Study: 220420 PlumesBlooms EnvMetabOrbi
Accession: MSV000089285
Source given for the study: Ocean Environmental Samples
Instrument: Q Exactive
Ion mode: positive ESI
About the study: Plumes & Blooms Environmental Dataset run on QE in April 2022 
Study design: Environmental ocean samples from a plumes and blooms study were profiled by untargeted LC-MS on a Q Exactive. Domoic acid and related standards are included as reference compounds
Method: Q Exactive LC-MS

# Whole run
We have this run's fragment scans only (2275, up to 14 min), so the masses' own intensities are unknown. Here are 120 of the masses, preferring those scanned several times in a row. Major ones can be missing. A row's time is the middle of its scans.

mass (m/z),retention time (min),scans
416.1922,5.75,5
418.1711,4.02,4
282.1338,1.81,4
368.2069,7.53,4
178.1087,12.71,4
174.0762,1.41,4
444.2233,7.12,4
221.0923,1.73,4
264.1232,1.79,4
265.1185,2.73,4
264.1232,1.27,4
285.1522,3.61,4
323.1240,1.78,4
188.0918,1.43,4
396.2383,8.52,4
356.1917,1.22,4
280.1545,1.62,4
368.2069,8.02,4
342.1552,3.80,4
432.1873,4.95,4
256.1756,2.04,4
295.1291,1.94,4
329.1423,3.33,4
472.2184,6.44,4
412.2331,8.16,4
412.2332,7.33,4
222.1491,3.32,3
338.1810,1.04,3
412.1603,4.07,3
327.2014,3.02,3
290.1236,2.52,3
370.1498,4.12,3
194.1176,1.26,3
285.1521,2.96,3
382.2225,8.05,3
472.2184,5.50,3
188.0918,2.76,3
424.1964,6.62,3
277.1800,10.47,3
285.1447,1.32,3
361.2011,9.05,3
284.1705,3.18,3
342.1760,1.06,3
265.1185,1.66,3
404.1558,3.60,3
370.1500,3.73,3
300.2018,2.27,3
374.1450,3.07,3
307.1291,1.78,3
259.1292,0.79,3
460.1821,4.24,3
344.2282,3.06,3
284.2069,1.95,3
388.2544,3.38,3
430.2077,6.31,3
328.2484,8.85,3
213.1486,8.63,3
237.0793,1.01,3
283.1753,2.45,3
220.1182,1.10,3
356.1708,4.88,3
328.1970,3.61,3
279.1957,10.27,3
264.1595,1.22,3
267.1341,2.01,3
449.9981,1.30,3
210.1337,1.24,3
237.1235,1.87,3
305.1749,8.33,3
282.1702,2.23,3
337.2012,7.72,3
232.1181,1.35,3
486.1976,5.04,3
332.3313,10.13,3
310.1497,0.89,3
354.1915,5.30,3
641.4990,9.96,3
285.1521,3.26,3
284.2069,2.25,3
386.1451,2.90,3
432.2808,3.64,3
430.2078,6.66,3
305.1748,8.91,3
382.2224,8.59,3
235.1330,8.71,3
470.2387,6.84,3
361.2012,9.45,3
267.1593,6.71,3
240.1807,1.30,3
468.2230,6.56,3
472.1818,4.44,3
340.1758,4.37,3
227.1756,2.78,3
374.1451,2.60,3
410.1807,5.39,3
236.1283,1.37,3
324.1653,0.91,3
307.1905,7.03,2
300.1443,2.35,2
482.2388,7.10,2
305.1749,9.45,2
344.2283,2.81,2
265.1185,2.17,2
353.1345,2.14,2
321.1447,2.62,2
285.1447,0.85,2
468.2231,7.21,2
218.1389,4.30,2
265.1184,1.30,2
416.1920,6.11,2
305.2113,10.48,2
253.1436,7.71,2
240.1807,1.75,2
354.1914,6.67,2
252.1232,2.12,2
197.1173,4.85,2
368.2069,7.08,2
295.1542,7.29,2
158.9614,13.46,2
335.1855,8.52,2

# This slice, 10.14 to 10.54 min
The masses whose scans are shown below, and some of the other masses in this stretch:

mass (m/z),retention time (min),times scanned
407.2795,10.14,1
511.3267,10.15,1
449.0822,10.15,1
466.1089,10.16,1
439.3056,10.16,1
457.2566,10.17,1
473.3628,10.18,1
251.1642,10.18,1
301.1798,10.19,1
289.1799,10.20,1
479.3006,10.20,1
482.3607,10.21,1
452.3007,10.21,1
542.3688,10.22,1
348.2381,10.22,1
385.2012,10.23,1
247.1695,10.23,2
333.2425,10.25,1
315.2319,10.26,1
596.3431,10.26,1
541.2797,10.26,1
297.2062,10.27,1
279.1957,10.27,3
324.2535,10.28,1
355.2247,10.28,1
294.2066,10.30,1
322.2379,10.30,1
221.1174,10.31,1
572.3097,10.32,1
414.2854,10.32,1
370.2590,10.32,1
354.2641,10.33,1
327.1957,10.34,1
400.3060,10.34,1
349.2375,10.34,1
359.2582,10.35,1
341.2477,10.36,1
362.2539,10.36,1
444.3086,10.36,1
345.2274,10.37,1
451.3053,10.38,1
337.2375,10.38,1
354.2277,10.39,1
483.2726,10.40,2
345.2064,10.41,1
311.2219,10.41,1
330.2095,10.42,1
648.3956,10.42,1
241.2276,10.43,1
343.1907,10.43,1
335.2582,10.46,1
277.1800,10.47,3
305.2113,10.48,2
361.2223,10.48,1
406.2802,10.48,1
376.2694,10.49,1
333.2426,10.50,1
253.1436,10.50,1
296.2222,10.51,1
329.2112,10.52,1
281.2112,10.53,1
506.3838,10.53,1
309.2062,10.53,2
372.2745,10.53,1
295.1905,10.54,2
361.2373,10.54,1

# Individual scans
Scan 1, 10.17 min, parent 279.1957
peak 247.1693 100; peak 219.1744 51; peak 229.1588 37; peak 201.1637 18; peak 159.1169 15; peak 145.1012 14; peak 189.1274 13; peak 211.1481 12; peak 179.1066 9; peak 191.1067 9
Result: Composition C17H27O3+; not identified further. (p = 1.00).
Peak formulas, by exact mass:
247.1693 C16H23O2+ (loss of CH4O)
229.1588 C16H21O+
219.1744 C15H23O+ (loss of C2H4O2)
211.1481 C16H19+
201.1637 C15H21+ (loss of C2H6O3)
191.1067 C12H15O2+ (loss of C5H12O)
189.1274 C13H17O+ (loss of C4H10O2)
179.1066 C11H15O2+ (loss of C6H12O)
159.1169 C12H15+ (loss of C5H12O3)

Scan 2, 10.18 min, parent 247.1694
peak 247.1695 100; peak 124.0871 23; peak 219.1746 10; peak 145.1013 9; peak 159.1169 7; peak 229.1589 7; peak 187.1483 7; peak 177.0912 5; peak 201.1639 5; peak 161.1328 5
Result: Composition C16H23O2+; not identified further. (p = 1.00).
Peak formulas, by exact mass:
247.1695 C16H23O2+ (precursor)
229.1589 C16H21O+ (loss of H2O)
219.1746 C15H23O+ (loss of CO)
201.1639 C15H21+ (loss of CH2O2)
187.1483 C14H19+ (loss of C2H4O2)
177.0912 C11H13O2+ (loss of C5H10)
161.1328 C12H17+ (loss of C4H6O2)
159.1169 C12H15+ (loss of C4H8O2)

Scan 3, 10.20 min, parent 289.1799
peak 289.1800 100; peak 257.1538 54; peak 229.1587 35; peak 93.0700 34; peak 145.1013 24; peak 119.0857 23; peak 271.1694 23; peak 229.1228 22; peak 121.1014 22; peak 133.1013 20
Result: Composition C18H25O3+; not identified further. (p = 0.99).
Peak formulas, by exact mass:
289.1800 C18H25O3+ (precursor)
271.1694 C18H23O2+ (loss of H2O)
257.1538 C17H21O2+ (loss of CH4O)
229.1587 C16H21O+ (loss of C2H4O2)
229.1228 C15H17O2+ (loss of C3H8O)
121.1014 C9H13+ (loss of C9H12O3)
119.0857 C9H11+ (loss of C9H14O3)
93.0700 C7H9+ (loss of C11H16O3)

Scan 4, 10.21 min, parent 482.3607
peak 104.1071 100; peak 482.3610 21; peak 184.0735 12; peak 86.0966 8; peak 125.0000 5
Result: Likely the lipid LPC O-16:0 (C24H52NO6P, [M+H]+). (p = 0.84).
Peak formulas, by exact mass:
482.3610 C24H53NO6P+ (precursor)
184.0735 C5H15NO4P+
125.0000 C2H6O4P+
104.1071 C5H14NO+
86.0966 C5H12N+

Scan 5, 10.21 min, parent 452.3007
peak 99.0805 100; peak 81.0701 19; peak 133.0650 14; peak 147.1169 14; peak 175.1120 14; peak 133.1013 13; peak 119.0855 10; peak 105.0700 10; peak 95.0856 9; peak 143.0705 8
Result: Composition C25H42NO6+; not identified further. (p = 0.99).
Peak formulas, by exact mass:
175.1120 C12H15O+
147.1169 C11H15+
143.0705 C7H11O3+
133.0650 C9H9O+
119.0855 C9H11+
105.0700 C8H9+
99.0805 C6H11O+
95.0856 C7H11+
81.0701 C6H9+

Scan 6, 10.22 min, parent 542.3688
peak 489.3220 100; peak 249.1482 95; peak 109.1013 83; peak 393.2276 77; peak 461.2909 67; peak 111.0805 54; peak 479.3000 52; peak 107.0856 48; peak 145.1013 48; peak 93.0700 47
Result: Likely formula C29H48O8 ([M+NH4]+, ion C29H52NO8+). (p = 0.83).
Peak formulas, by exact mass:
489.3220 C29H45O6+ (loss of 2 H2O + NH3)
479.3000 C27H43O7+
461.2909 C27H41O6+
249.1482 C15H21O3+
111.0805 C7H11O+
109.1013 C8H13+
107.0856 C8H11+
93.0700 C7H9+

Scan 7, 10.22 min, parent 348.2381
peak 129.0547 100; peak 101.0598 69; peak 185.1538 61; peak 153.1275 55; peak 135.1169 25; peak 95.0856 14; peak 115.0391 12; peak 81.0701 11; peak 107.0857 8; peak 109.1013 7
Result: [M+NH4]+ of C17H30O6; a weak lead is 6-(5-hexoxy-5-oxopentanoyl)oxyhexanoic acid, CCCCCCOC(=O)CCCC(=O)OCCCCCC(=O)O or something close to it. (p = 0.52).
Peak formulas, by exact mass:
185.1538 C11H21O2+ (loss of C6H13NO4)
153.1275 C10H17O+ (loss of C7H17NO5)
135.1169 C10H15+
129.0547 C6H9O3+
115.0391 C5H7O3+
109.1013 C8H13+
107.0857 C8H11+
101.0598 C5H9O2+
95.0856 C7H11+
81.0701 C6H9+

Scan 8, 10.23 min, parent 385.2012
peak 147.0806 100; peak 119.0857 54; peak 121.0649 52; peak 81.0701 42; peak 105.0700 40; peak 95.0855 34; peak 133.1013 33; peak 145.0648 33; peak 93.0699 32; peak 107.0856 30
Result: Composition C23H29O5+; not identified further. (p = 1.00).
Peak formulas, by exact mass:
147.0806 C10H11O+
145.0648 C10H9O+
121.0649 C8H9O+
119.0857 C9H11+
107.0856 C8H11+
105.0700 C8H9+
95.0855 C7H11+
93.0699 C7H9+
81.0701 C6H9+

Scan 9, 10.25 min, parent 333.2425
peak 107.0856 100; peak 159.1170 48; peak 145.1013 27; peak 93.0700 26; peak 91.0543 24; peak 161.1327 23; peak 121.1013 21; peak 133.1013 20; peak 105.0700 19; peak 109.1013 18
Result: Likely formula C21H32O3 ([M+H]+, ion C21H33O3+). (p = 0.84).
Peak formulas, by exact mass:
161.1327 C12H17+ (loss of C9H16O3)
159.1170 C12H15+ (loss of C9H18O3)
121.1013 C9H13+
109.1013 C8H13+
107.0856 C8H11+
105.0700 C8H9+
93.0700 C7H9+
91.0543 C7H7+

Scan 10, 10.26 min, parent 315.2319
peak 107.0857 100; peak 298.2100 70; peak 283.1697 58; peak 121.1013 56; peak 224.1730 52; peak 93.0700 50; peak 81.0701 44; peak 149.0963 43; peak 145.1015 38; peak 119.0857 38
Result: Comes out with scan 9, and the two masses fit one molecule, C21H32O3, as [M+H]+ there and [M+H-H2O]+ here. The ion is then C21H31O2+.
Peak formulas, by exact mass:
149.0963 C10H13O+ (loss of C11H18O)
121.1013 C9H13+ (loss of C12H18O2)
119.0857 C9H11+ (loss of C12H20O2)
107.0857 C8H11+
93.0700 C7H9+
81.0701 C6H9+

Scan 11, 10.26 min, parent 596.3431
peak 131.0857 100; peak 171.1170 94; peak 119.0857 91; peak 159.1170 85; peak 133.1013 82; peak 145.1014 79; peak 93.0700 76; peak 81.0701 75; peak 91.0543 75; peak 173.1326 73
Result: Composition C31H50NO10+; not identified further. (p = 0.92).
Peak formulas, by exact mass:
173.1326 C13H17+
171.1170 C13H15+
159.1170 C12H15+
131.0857 C10H11+
119.0857 C9H11+
93.0700 C7H9+
91.0543 C7H7+
81.0701 C6H9+

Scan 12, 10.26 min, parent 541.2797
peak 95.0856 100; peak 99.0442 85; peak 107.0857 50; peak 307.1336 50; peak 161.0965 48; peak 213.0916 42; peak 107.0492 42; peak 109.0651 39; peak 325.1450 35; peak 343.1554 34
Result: Composition C31H41O8+; not identified further. (p = 0.99).
Peak formulas, by exact mass:
343.1554 C20H23O5+ (loss of C11H18O3)
307.1336 C20H19O3+
213.0916 C14H13O2+
161.0965 C11H13O+
109.0651 C7H9O+
107.0857 C8H11+
107.0492 C7H7O+
99.0442 C5H7O2+
95.0856 C7H11+

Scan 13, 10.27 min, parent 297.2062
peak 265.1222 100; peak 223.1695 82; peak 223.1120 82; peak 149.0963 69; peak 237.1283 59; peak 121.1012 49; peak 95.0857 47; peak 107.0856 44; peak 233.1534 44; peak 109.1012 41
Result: Best ion formula, uncertain: C17H29O4+. A better scan would help confirm this. (p = 0.82).
Peak formulas, by exact mass:
233.1534 C15H21O2+
223.1695 C14H23O2+ (loss of C3H6O2)
149.0963 C10H13O+ (loss of C7H16O3)
121.1012 C9H13+ (loss of C8H16O4)
109.1012 C8H13+ (loss of C9H16O4)
107.0856 C8H11+ (loss of C9H18O4)
95.0857 C7H11+

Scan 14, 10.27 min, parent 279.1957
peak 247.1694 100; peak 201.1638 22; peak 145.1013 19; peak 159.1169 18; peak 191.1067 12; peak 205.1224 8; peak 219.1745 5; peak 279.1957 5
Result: Composition C17H27O3+; not identified further. (p = 1.00).
Peak formulas, by exact mass:
279.1957 C17H27O3+ (precursor)
247.1694 C16H23O2+ (loss of CH4O)
219.1745 C15H23O+ (loss of C2H4O2)
205.1224 C13H17O2+ (loss of C4H10O)
201.1638 C15H21+ (loss of C2H6O3)
191.1067 C12H15O2+ (loss of C5H12O)
159.1169 C12H15+ (loss of C5H12O3)

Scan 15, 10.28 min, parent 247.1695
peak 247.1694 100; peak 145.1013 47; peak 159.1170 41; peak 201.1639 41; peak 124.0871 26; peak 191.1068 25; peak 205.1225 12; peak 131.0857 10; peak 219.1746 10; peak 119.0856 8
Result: Composition C16H23O2+; not identified further. (p = 1.00).
Peak formulas, by exact mass:
247.1694 C16H23O2+ (precursor)
219.1746 C15H23O+ (loss of CO)
205.1225 C13H17O2+ (loss of C3H6)
201.1639 C15H21+ (loss of CH2O2)
191.1068 C12H15O2+ (loss of C4H8)
159.1170 C12H15+ (loss of C4H8O2)
131.0857 C10H11+ (loss of C6H12O2)
119.0856 C9H11+ (loss of C7H12O2)

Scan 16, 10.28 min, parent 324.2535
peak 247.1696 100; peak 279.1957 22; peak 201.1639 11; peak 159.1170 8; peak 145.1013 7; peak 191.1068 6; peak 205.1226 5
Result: Likely formula C19H30O3 ([M+NH4]+, ion C19H34NO3+). (p = 0.88).
Peak formulas, by exact mass:
279.1957 C17H27O3+ (loss of C2H7N)
247.1696 C16H23O2+
159.1170 C12H15+

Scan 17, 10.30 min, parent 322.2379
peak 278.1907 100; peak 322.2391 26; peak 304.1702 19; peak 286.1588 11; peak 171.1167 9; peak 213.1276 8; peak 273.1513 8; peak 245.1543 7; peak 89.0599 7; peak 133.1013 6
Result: Likely formula C19H28O3 ([M+NH4]+, ion C19H32NO3+). Much of the strong signal is not assigned to this ion.

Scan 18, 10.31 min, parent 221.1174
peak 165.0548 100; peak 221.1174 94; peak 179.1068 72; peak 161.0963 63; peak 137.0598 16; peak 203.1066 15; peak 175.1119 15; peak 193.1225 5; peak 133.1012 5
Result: Composition C13H17O3+; not identified further. (p = 1.00).
Peak formulas, by exact mass:
221.1174 C13H17O3+ (precursor)
203.1066 C13H15O2+ (loss of H2O)
193.1225 C12H17O2+ (loss of CO)
179.1068 C11H15O2+ (loss of C2H2O)
175.1119 C12H15O+ (loss of CH2O2)
165.0548 C9H9O3+ (loss of C4H8)
161.0963 C11H13O+ (loss of C2H4O2)
137.0598 C8H9O2+ (loss of C5H8O)

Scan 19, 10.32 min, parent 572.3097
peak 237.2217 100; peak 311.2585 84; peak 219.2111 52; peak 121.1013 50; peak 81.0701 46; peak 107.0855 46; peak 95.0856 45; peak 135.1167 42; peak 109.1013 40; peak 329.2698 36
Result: Best ion formula, uncertain: C25H50NO11S+. (p = 0.67).
Peak formulas, by exact mass:
329.2698 C19H37O4+
311.2585 C19H35O3+
237.2217 C16H29O+
219.2111 C16H27+
135.1167 C10H15+
121.1013 C9H13+
109.1013 C8H13+
107.0855 C8H11+
95.0856 C7H11+
81.0701 C6H9+

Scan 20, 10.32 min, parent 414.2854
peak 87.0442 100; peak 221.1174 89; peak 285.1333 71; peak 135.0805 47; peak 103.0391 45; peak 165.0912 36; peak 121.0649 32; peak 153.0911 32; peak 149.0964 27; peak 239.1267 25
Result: Likely formula C22H36O6 ([M+NH4]+, ion C22H40NO6+). (p = 0.84).
Peak formulas, by exact mass:
285.1333 C14H21O6+ (loss of C8H19N)
221.1174 C13H17O3+
165.0912 C10H13O2+
153.0911 C9H13O2+
149.0964 C10H13O+
135.0805 C9H11O+
121.0649 C8H9O+
103.0391 C4H7O3+
87.0442 C4H7O2+
Ranked candidates for C22H36O6 [M+NH4]+:
CC(C)(C)CC(C)(C)c1ccc(OCCOCCOCCOCC(=O)O)cc1 (in silico) (0.11)
2-[2-[2-[2-(4-octylphenoxy)ethoxy]ethoxy]ethoxy]acetic acid, CCCCCCCCc1ccc(OCCOCCOCCOCC(=O)O)cc1 (0.08)
CCCCCC(C)(C)c1ccc(OCCOCCOCCOCC(=O)O)cc1 (0.05)
something else (0.76)

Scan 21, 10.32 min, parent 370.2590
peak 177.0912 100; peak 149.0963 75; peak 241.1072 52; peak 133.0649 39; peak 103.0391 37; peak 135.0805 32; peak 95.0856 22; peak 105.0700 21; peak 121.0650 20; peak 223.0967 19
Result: Likely formula C20H32O5 ([M+NH4]+, ion C20H36NO5+). (p = 0.80).
Peak formulas, by exact mass:
241.1072 C12H17O5+ (loss of C8H19N)
177.0912 C11H13O2+
149.0963 C10H13O+
135.0805 C9H11O+
133.0649 C9H9O+
121.0650 C8H9O+
105.0700 C8H9+
103.0391 C4H7O3+
95.0856 C7H11+
Ranked candidates for C20H32O5 [M+NH4]+:
CC(C)(C)CC(C)(C)c1ccc(OCCOCCOCC(=O)O)cc1 (in silico) (0.13)
CCCCCC(C)(C)c1ccc(OCCOCCOCC(=O)O)cc1 (0.10)
2-[2-[2-(4-octylphenoxy)ethoxy]ethoxy]acetic acid, CCCCCCCCc1ccc(OCCOCCOCC(=O)O)cc1 (0.03)
something else (0.74)

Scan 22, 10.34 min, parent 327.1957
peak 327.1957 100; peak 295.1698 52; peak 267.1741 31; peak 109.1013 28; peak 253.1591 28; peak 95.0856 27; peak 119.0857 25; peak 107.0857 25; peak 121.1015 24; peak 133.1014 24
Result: Composition C21H27O3+; not identified further. (p = 1.00).
Peak formulas, by exact mass:
327.1957 C21H27O3+ (precursor)
295.1698 C20H23O2+ (loss of CH4O)
267.1741 C19H23O+ (loss of C2H4O2)
253.1591 C18H21O+ (loss of C3H6O2)
121.1015 C9H13+
119.0857 C9H11+
109.1013 C8H13+
107.0857 C8H11+
95.0856 C7H11+

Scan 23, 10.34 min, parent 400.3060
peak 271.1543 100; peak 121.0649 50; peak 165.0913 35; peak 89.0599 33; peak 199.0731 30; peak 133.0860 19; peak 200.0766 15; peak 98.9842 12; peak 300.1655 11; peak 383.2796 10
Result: [M+NH4]+ of C22H38O5; a weak lead is Triton X-45(n=4), CC(C)(C)CC(C)(C)c1ccc(OCCOCCOCCOCCO)cc1 or something close to it. (p = 0.51).
Peak formulas, by exact mass:
383.2796 C22H39O5+ (loss of NH3)
271.1543 C14H23O5+ (loss of C8H19N)
165.0913 C10H13O2+
121.0649 C8H9O+
Ranked candidates for C22H38O5 [M+NH4]+:
Triton X-45(n=4), CC(C)(C)CC(C)(C)c1ccc(OCCOCCOCCOCCO)cc1 (0.35)
something else (0.65)

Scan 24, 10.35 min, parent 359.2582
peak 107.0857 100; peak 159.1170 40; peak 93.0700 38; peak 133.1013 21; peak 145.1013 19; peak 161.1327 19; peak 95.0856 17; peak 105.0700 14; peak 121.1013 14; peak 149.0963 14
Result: Likely formula C23H34O3 ([M+H]+, ion C23H35O3+). (p = 0.87).
Peak formulas, by exact mass:
161.1327 C12H17+ (loss of C11H18O3)
159.1170 C12H15+
149.0963 C10H13O+
121.1013 C9H13+
107.0857 C8H11+
105.0700 C8H9+
95.0856 C7H11+
93.0700 C7H9+

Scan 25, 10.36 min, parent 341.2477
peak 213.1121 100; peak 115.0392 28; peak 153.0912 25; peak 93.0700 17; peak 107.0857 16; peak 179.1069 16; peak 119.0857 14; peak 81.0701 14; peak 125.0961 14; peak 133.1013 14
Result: Best ion formula, uncertain: C23H33O2+. (p = 0.56).
Peak formulas, by exact mass:
179.1069 C11H15O2+ (loss of C12H18)
153.0912 C9H13O2+ (loss of C14H20)
125.0961 C8H13O+
119.0857 C9H11+
107.0857 C8H11+
93.0700 C7H9+
81.0701 C6H9+

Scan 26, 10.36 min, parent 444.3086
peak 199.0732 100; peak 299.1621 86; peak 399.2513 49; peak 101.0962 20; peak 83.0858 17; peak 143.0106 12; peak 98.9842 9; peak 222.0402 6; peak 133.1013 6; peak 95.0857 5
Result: Likely formula C20H43O7P ([M+NH4]+, ion C20H47NO7P+). (p = 0.82).
Peak formulas, by exact mass:
399.2513 C18H40O7P+ (loss of C2H7N)
299.1621 C12H28O6P+ (loss of C8H19NO)
199.0732 C6H16O5P+
143.0106 C2H8O5P+
101.0962 C6H13O+
98.9842 H4O4P+
95.0857 C7H11+
83.0858 C6H11+
Ranked candidates for C20H43O7P [M+NH4]+:
CCCCCCOCCOP(=O)(OCCOCCCC)OCCOCCCC (in silico) (0.10)
something else (0.90)

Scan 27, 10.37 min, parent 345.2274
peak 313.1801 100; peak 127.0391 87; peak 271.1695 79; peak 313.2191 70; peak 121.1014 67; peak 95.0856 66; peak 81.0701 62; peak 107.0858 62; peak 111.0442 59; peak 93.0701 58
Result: Best ion formula, uncertain: C18H33O6+. Another ion of the same compound would help confirm this. (p = 0.84).
Peak formulas, by exact mass:
127.0391 C6H7O3+
121.1014 C9H13+
111.0442 C6H7O2+
107.0858 C8H11+
95.0856 C7H11+
93.0701 C7H9+
81.0701 C6H9+

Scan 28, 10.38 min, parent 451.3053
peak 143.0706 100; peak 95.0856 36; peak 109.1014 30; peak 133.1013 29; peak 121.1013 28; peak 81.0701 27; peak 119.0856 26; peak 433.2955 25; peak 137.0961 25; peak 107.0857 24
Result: Likely formula C26H42O6 ([M+H]+, ion C26H43O6+). (p = 0.84).
Peak formulas, by exact mass:
433.2955 C26H41O5+ (loss of H2O)
143.0706 C7H11O3+
137.0961 C9H13O+
121.1013 C9H13+
119.0856 C9H11+
109.1014 C8H13+
107.0857 C8H11+
95.0856 C7H11+
81.0701 C6H9+

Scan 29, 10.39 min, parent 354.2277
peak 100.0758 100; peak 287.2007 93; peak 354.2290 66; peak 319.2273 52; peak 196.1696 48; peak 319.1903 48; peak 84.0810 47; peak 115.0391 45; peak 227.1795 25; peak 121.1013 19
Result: Best ion formula, uncertain: C19H32NO5+. (p = 0.52).
Peak formulas, by exact mass:
354.2290 C19H32NO5+ (precursor)
319.1903 C19H27O4+ (loss of H2O + NH3)
227.1795 C17H23+
196.1696 C12H22NO+ (loss of C7H10O4)
121.1013 C9H13+
115.0391 C5H7O3+

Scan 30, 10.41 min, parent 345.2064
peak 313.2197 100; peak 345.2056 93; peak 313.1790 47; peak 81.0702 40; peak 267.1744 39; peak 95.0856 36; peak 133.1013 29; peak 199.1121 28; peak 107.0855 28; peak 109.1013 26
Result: Composition C21H29O4+; not identified further. (p = 1.00).
Peak formulas, by exact mass:
345.2056 C21H29O4+ (precursor)
267.1744 C19H23O+ (loss of C2H6O3)
199.1121 C14H15O+ (loss of C7H14O3)
109.1013 C8H13+
107.0855 C8H11+
95.0856 C7H11+
81.0702 C6H9+

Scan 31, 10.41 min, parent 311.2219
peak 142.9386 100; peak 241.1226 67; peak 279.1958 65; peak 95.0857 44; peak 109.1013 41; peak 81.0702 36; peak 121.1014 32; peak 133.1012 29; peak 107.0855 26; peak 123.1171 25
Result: Best ion formula, uncertain: C18H31O4+. (p = 0.82).
Peak formulas, by exact mass:
279.1958 C17H27O3+ (loss of CH4O)
123.1171 C9H15+ (loss of C9H16O4)
121.1014 C9H13+ (loss of C9H18O4)
109.1013 C8H13+
107.0855 C8H11+
95.0857 C7H11+
81.0702 C6H9+

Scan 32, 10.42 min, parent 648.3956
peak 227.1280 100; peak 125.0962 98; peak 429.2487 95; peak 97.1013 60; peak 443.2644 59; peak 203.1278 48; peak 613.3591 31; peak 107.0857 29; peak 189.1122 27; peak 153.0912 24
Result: Likely formula C32H54O12 ([M+NH4]+, ion C32H58NO12+). (p = 0.98).
Peak formulas, by exact mass:
613.3591 C32H53O11+ (loss of H2O + NH3)
443.2644 C23H39O8+
429.2487 C22H37O8+
227.1280 C12H19O4+
203.1278 C10H19O4+
189.1122 C9H17O4+
153.0912 C9H13O2+
125.0962 C8H13O+
107.0857 C8H11+
97.1013 C7H13+

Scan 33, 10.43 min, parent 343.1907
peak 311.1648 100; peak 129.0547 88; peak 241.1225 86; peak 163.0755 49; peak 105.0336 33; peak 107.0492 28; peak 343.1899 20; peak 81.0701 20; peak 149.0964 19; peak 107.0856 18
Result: Composition C21H27O4+; not identified further. (p = 1.00).
Peak formulas, by exact mass:
343.1899 C21H27O4+ (precursor)
311.1648 C20H23O3+ (loss of CH4O)
241.1225 C16H17O2+ (loss of C5H10O2)
163.0755 C10H11O2+ (loss of C11H16O2)
149.0964 C10H13O+ (loss of C11H14O3)
129.0547 C6H9O3+
107.0856 C8H11+
107.0492 C7H7O+
105.0336 C7H5O+
81.0701 C6H9+

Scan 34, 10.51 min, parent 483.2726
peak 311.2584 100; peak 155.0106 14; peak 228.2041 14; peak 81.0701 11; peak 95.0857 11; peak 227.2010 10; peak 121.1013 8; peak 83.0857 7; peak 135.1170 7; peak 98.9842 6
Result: Likely formula C22H43O9P ([M+H]+, ion C22H44O9P+). (p = 0.96).
Peak formulas, by exact mass:
311.2584 C19H35O3+ (loss of C3H9O6P)
227.2010 C14H27O2+
155.0106 C3H8O5P+
135.1170 C10H15+
121.1013 C9H13+
98.9842 H4O4P+
95.0857 C7H11+
83.0857 C6H11+
81.0701 C6H9+

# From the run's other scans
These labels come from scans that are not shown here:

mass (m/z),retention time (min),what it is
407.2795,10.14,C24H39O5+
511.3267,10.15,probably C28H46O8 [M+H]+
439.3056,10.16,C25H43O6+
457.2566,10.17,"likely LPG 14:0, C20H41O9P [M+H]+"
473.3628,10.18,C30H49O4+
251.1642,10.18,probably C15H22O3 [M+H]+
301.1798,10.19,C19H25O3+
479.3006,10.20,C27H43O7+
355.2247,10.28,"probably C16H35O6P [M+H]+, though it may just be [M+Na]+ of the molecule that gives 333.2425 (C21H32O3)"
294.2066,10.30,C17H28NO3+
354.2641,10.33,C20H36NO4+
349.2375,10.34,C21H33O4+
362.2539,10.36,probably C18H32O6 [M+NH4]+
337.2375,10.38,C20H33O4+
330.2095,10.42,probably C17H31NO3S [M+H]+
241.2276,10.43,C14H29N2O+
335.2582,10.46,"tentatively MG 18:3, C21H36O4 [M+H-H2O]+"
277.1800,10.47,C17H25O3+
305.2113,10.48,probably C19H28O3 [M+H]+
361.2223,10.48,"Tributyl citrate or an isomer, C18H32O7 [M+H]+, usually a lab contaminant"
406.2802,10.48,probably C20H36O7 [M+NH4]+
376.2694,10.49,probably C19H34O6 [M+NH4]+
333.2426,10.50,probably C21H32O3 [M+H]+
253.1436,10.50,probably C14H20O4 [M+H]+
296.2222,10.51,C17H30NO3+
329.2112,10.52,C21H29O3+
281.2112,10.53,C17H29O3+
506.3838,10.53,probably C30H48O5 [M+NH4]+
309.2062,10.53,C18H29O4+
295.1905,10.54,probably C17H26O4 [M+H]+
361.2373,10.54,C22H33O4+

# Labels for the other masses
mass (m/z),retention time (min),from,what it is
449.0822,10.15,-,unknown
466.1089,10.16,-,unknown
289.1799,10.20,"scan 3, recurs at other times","C18H25O3+ (perhaps background, or a peak's tail)"
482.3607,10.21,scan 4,"likely LPC O-16:0, C24H52NO6P [M+H]+"
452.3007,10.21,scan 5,C25H42NO6+
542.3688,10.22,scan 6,probably C29H48O8 [M+NH4]+
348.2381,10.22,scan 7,"tentatively 6-(5-hexoxy-5-oxopentanoyl)oxyhexanoic acid or an isomer, C17H30O6 [M+NH4]+, usually a lab contaminant"
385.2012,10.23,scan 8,C23H29O5+
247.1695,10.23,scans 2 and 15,C16H23O2+
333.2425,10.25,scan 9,probably C21H32O3 [M+H]+
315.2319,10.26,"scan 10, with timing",probably [M+H-H2O]+ of the molecule that gives 333.2425 (C21H32O3)
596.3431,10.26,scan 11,C31H50NO10+
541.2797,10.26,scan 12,C31H41O8+
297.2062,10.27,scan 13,tentatively C17H29O4+
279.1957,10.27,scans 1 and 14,C17H27O3+
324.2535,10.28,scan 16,probably C19H30O3 [M+NH4]+
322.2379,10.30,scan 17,probably C19H28O3 [M+NH4]+ (the spectrum may be mixed)
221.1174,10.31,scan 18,C13H17O3+
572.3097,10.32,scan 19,tentatively C25H50NO11S+
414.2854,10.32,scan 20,probably C22H36O6 [M+NH4]+
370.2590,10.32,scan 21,probably C20H32O5 [M+NH4]+
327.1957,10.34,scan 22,C21H27O3+
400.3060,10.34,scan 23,"tentatively Triton X-45(n=4) or an isomer, C22H38O5 [M+NH4]+, usually a lab contaminant"
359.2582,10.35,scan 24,probably C23H34O3 [M+H]+
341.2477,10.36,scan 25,tentatively C23H33O2+
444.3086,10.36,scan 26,probably C20H43O7P [M+NH4]+
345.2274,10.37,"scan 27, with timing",probably [M+H]+ of the molecule that gives 362.2539 (C18H32O6)
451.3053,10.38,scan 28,probably C26H42O6 [M+H]+
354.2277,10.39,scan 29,tentatively C19H32NO5+
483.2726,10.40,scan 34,probably C22H43O9P [M+H]+
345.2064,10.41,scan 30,C21H29O4+
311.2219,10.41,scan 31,tentatively C18H31O4+
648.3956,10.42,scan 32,probably C32H54O12 [M+NH4]+
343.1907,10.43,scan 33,C21H27O4+
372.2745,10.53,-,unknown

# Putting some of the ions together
- At 10.25 min, 2 masses probably come from one molecule, C21H32O3: 333.2425 [M+H]+ and 315.2319 [M+H-H2O]+.
- At 10.36 min, 2 masses probably come from one molecule, C18H32O6: 362.2539 [M+NH4]+ and 345.2274 [M+H]+.